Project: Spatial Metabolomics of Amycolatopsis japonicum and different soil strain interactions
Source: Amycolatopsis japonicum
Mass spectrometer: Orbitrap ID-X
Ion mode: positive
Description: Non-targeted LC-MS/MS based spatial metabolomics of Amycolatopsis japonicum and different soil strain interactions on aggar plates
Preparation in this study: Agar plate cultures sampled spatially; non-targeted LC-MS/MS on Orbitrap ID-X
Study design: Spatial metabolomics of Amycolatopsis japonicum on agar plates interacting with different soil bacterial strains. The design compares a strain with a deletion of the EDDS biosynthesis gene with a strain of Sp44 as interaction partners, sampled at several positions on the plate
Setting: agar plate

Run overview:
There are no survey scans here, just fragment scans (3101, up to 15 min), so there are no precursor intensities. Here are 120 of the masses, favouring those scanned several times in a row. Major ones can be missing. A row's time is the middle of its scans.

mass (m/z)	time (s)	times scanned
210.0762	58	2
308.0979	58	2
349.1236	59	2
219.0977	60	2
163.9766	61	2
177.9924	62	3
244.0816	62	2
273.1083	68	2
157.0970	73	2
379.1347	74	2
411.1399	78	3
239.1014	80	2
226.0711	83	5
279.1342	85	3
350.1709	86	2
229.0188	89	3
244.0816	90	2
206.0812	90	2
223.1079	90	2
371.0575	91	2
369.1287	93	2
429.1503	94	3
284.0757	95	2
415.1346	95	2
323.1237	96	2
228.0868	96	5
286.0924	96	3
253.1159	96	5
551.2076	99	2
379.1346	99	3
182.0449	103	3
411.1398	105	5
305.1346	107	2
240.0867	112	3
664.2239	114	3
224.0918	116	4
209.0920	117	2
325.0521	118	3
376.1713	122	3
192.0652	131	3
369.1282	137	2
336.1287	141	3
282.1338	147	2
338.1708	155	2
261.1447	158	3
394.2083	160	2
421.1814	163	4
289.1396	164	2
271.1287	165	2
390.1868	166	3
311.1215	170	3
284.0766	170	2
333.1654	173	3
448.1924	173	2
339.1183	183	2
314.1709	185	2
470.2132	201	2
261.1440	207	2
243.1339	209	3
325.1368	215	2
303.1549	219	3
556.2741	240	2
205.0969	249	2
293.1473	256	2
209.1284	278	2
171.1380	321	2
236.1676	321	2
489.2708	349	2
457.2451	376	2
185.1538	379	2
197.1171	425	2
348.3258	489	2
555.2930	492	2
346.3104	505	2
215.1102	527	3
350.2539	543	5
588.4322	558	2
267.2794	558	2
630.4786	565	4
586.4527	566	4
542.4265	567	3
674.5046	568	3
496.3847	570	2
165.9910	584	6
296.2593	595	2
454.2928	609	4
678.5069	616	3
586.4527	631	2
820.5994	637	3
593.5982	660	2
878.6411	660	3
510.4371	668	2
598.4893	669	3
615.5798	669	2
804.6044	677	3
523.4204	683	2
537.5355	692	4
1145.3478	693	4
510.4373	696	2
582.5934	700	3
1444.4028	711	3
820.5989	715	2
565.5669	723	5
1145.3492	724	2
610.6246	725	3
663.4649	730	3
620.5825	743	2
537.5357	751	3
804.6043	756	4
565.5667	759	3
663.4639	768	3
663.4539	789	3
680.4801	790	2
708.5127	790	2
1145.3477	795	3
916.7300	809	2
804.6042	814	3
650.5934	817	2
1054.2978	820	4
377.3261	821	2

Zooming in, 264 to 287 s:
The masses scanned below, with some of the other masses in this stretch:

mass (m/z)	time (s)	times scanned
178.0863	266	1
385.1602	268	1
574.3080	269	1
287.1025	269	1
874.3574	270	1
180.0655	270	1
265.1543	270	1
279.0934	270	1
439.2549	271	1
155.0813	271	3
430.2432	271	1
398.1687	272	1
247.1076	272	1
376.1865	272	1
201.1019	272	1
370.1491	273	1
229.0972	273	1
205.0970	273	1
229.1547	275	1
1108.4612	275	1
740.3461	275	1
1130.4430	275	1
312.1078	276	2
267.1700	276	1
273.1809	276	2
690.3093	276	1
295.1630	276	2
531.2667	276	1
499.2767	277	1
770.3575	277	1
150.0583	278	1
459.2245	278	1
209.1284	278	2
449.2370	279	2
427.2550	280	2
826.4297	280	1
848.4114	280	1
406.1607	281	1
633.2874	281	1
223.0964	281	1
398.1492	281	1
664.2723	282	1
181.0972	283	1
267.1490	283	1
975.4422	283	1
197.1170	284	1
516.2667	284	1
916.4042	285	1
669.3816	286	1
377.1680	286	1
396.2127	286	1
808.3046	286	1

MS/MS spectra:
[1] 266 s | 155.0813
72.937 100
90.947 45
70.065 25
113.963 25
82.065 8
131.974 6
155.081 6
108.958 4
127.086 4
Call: Ion formula probably C7H11N2O2+. Some main peaks are unassigned, so the spectrum may be mixed.

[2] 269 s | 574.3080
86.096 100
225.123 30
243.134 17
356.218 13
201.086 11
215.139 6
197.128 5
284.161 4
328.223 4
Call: Fragments with one fitting formula: 86.096 C5H12N+.

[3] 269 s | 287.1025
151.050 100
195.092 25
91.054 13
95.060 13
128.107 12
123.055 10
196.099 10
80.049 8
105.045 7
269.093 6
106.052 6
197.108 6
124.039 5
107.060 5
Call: C15H15N2O4+; most likely C15H14N2O4 as [M+H]+. No structure assigned. Estimated probability 0.99.

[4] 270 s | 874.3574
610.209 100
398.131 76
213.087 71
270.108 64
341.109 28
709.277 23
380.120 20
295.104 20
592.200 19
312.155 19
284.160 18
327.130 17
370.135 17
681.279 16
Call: No confident match or formula.

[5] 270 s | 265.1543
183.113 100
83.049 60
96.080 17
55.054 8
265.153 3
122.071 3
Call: Ion formula probably C14H21N2O3+. Estimated probability 0.61.
Possible structures for C14H20N2O3 [M+H]+ (probability):
- 0.15 Bohemamine B, CC(C)=CC(=O)NC1=CC(=O)C2(C)CC(O)C(C)N12
- 0.08 bohemamine C, CC(C)=CC(=O)NC1=CC(=O)C2(C)C(O)CC(C)N12
- 0.77 other

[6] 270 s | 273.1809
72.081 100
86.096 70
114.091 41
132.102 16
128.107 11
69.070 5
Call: C13H25N2O4+; most likely C13H24N2O4 as [M+H]+. No structure assigned. Estimated probability 0.97. Likely class: Carboxylic acids and derivatives.

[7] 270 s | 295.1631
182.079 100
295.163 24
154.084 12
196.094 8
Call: Elutes with scan 6, and the two masses fit one molecule, C13H24N2O4, as [M+H]+ there and [M+Na]+ here. So this ion is probably C13H24N2NaO4+.

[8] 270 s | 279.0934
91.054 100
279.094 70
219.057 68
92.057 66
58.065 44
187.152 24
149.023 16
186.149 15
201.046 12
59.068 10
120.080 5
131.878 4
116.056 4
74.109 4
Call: Precursor loses C6H6 to 201.046. The ion is C18H16OP+. Some main peaks are unassigned, so the spectrum may be mixed.

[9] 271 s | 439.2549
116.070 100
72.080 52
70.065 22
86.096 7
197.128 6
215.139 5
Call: C21H35N4O6+; most likely C21H34N4O6 as [M+H]+. No structure assigned. Estimated probability 0.83.

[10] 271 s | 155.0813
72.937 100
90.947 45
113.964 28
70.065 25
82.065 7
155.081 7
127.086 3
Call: Ion formula probably C7H11N2O2+. Some main peaks are unassigned, so the spectrum may be mixed.

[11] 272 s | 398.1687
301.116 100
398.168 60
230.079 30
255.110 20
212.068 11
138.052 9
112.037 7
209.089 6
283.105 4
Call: C19H25N3NaO5+; most likely C19H25N3O5 as [M+Na]+. No structure assigned. Estimated probability 1.00.
Possible structures for C19H25N3O5 [M+Na]+ (probability):
- 0.18 CC(=O)NC(Cc1ccccc1)C(=O)NC(C)C(=O)N1CCCC1C(=O)O (in silico)
- 0.82 other

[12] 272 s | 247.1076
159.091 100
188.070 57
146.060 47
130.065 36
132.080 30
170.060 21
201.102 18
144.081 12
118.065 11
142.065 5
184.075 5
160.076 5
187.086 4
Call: Putatively N-Acetyltryptophan (C13H14N2O3, [M+H]+): [nH]1cc(CC(N=C(C)O)C(=O)O)c2ccccc12 Isomers are not excluded. (Carboxylic acids and derivatives)

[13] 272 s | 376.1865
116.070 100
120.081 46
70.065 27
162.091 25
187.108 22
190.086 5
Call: Comes out with scan 11, and the two masses fit one molecule, C19H25N3O5, as [M+Na]+ there and [M+H]+ here. That would make the ion C19H26N3O5+.
Possible structures for C19H25N3O5 [M+H]+ (probability):
- 0.18 CC(=O)NC(Cc1ccccc1)C(=O)NC(C)C(=O)N1CCCC1C(=O)O (in silico)
- 0.82 other

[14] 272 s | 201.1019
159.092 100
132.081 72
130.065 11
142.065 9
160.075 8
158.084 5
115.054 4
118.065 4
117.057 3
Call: The ion is C12H13N2O+. Estimated probability 0.99.

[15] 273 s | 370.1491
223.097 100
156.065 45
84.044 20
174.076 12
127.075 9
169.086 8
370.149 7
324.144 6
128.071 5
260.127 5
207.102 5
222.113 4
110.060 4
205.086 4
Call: C17H24NO8+; most likely C17H23NO8 as [M+H]+. No structure assigned. Estimated probability 0.91. Likely class: Carboxylic acids and derivatives.

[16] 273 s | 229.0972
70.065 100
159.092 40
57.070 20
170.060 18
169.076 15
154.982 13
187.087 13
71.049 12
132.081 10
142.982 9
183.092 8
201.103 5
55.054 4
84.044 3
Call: The ion is C13H13N2O2+. Estimated probability 1.00.

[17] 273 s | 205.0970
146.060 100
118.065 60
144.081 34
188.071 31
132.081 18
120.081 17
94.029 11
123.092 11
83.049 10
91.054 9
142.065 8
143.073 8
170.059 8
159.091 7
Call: [M+H]+, C11H12N2O2, NC(Cc1c[nH]c2ccccc12)C(=O)O, Tryptophan [level 2]. (Organoheterocyclic compounds / Indoles and derivatives)

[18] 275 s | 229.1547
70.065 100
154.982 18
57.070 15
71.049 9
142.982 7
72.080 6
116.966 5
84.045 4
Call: Tentatively Pro-ile, CCC(C)C(NC(=O)C1CCCN1)C(=O)O or a related isomer (C11H20N2O3, [M+H]+). Estimated probability 0.58. Likely class: Carboxylic acids and derivatives.
Possible structures for C11H20N2O3 [M+H]+ (probability):
- 0.36 Pro-ile, CCC(C)C(NC(=O)C1CCCN1)C(=O)O
- 0.64 other

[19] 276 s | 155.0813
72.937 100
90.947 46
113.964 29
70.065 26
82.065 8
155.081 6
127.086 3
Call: Ion formula probably C7H11N2O2+. Some main peaks are unassigned, so the spectrum may be mixed.

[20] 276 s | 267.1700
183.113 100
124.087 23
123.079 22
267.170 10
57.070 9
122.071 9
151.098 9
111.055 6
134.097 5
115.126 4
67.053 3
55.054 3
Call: Fragments with one fitting formula: 134.097 C9H12N+, 111.055 C5H7N2O+, 57.070 C4H9+. Formula candidates: C14H23N2O3+, score 0.25.

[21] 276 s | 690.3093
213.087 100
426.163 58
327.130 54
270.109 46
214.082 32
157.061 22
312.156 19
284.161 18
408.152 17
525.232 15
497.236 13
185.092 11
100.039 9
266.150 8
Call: Fragments with one fitting formula: 157.061 C6H9N2O3+, 100.039 C4H6NO2+.

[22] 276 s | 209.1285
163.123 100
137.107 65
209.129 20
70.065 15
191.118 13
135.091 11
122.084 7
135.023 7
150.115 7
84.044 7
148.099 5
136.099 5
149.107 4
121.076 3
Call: The ion is C11H17N2O2+. Estimated probability 1.00.

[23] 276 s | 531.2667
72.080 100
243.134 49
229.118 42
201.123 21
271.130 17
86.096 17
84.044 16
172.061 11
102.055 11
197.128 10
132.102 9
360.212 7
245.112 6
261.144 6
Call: Fragments with one fitting formula: 132.102 C6H14NO2+, 102.055 C4H8NO2+, 86.096 C5H12N+, 84.044 C4H6NO+, 72.080 C4H10N+.

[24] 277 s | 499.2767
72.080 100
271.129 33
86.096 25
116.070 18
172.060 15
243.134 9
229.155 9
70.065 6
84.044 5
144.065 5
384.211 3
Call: Fragments with one fitting formula: 172.060 C7H10NO4+, 116.070 C5H10NO2+, 86.096 C5H12N+, 72.080 C4H10N+, 70.065 C4H8N+. Formula candidates: C23H39N4O8+, score 0.18.

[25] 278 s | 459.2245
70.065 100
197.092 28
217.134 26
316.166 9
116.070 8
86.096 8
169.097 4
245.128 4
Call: C23H31N4O6+; most likely C23H30N4O6 as [M+H]+. No structure assigned. Estimated probability 1.00. Likely class: Polypeptides.
Possible structures for C23H30N4O6 [M+H]+ (probability):
- 0.22 CC(=O)NCC(=O)N1CCCC1C(=O)NC(Cc1ccccc1)C(=O)N1CCCC1C(=O)O (in silico)
- 0.78 other

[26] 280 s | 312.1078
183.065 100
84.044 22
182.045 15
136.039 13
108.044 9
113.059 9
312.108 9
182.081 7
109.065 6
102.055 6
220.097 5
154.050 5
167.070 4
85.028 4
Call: C14H18NO7+; most likely C14H17NO7 as [M+H]+. No structure assigned. Estimated probability 0.91. Likely class: Carboxylic acids and derivatives.

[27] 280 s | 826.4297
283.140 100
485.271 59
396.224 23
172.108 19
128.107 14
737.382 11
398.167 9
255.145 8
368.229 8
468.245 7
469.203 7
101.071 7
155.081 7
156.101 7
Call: Fragments with one fitting formula: 172.108 C7H14N3O2+, 156.101 C8H14NO2+, 155.081 C7H11N2O2+, 128.107 C7H14NO+, 101.071 C4H9N2O+.

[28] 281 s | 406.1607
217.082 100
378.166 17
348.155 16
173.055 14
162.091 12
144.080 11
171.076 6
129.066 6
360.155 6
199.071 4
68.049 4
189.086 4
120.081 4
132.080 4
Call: The ion is C19H24N3O7+. Estimated probability 0.99.

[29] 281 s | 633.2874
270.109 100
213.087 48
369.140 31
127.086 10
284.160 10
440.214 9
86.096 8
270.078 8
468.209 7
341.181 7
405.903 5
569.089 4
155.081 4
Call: C29H41N6O10+; most likely C29H40N6O10 as [M+H]+. No structure assigned. Estimated probability 0.97.
Possible structures for C29H40N6O10 [M+H]+ (probability):
- 0.10 CC(=O)NCC(=O)NCC(=O)N1CCCC1C(=O)NC(CC(=O)O)C(=O)NC(C(=O)NC(Cc1ccccc1)C(=O)O)C(C)C (in silico)
- 0.90 other

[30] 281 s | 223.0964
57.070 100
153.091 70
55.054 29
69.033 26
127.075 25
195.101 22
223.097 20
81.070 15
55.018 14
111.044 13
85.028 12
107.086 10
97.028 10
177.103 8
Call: The ion is C12H15O4+. Estimated probability 0.99.

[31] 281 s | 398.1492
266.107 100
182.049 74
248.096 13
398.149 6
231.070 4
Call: Precursor loses C5H8O4 to 266.107. Likely 2-Methylthioribosyl-trans-zeatin, CSc1nc(NCC=C(C)CO)c2ncn(C3OC(CO)C(O)C3O)c2n1 (C16H23N5O5S, [M+H]+). Estimated probability 0.71.
Possible structures for C16H23N5O5S [M+H]+ (probability):
- 0.71 2-Methylthioribosyl-trans-zeatin, CSc1nc(NCC=C(C)CO)c2ncn(C3OC(CO)C(O)C3O)c2n1
- 0.29 other

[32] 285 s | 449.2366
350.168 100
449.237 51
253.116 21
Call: C20H34N4NaO6+; most likely C20H34N4O6 as [M+Na]+. No structure assigned. A better scan would help confirm this. Estimated probability 0.72.

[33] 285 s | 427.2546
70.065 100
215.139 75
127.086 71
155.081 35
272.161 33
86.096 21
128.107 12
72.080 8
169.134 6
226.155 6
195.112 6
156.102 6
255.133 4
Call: Comes out with scan 32, and the two masses fit one molecule, C20H34N4O6, as [M+Na]+ there and [M+H]+ here. The ion is then C20H35N4O6+.
Possible structures for C20H34N4O6 [M+H]+ (probability):
- 0.12 CC(=O)NC(CC(C)C)C(=O)NCC(=O)N1CCCC1C(=O)NC(C(=O)O)C(C)C (in silico)
- 0.88 other

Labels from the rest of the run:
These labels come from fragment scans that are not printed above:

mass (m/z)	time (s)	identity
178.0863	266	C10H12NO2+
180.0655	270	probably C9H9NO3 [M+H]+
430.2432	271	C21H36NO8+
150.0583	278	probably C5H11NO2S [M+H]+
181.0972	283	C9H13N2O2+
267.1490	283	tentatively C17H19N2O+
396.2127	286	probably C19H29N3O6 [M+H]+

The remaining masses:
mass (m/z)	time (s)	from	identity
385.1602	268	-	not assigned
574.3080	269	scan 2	not assigned
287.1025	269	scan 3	probably C15H14N2O4 [M+H]+
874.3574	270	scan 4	not assigned
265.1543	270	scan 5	tentatively C14H21N2O3+
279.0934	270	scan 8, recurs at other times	probably C18H16OP+ (the spectrum may be mixed) (perhaps background, or a peak's tail)
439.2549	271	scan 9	probably C21H34N4O6 [M+H]+
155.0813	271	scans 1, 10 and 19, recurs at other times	tentatively C7H11N2O2+ (the spectrum may be mixed) (perhaps background, or a peak's tail)
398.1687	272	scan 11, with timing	probably [M+Na]+ of the molecule that gives 376.1865 (C19H25N3O5)
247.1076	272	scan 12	putatively N-Acetyltryptophan, C13H14N2O3 [M+H]+
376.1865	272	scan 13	probably C19H25N3O5 [M+H]+
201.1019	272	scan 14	C12H13N2O+
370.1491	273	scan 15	probably C17H23NO8 [M+H]+
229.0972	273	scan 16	C13H13N2O2+
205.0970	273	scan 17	putatively Tryptophan, C11H12N2O2 [M+H]+
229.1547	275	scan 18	tentatively Pro-ile or an isomer, C11H20N2O3 [M+H]+
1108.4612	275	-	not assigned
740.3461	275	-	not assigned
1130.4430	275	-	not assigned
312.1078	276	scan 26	probably C14H17NO7 [M+H]+
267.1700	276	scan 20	not assigned
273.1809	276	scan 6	probably C13H24N2O4 [M+H]+
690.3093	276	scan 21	not assigned
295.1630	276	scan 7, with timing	probably [M+Na]+ of the molecule that gives 273.1809 (C13H24N2O4)
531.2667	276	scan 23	not assigned
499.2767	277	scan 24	not assigned
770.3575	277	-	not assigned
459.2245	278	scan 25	probably C23H30N4O6 [M+H]+
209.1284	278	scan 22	C11H17N2O2+
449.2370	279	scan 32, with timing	probably [M+Na]+ of the molecule that gives 427.2550 (C20H34N4O6)
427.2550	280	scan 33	probably C20H34N4O6 [M+H]+
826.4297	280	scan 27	not assigned
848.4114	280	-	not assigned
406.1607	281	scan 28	C19H24N3O7+
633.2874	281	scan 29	probably C29H40N6O10 [M+H]+
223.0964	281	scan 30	C12H15O4+
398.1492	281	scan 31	likely 2-Methylthioribosyl-trans-zeatin, C16H23N5O5S [M+H]+
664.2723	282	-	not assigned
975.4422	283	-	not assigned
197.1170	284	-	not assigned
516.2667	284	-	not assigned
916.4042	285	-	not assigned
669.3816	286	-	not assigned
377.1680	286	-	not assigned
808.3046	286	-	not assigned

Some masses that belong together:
- At 272 s, 2 masses probably come from one molecule, C19H25N3O5: 376.1865 [M+H]+ and 398.1687 [M+Na]+.
- At 276 s, 2 masses probably come from one molecule, C13H24N2O4: 273.1809 [M+H]+ and 295.1630 [M+Na]+.
- At 280 s, 2 masses probably come from one molecule, C20H34N4O6: 427.2550 [M+H]+ and 449.2370 [M+Na]+.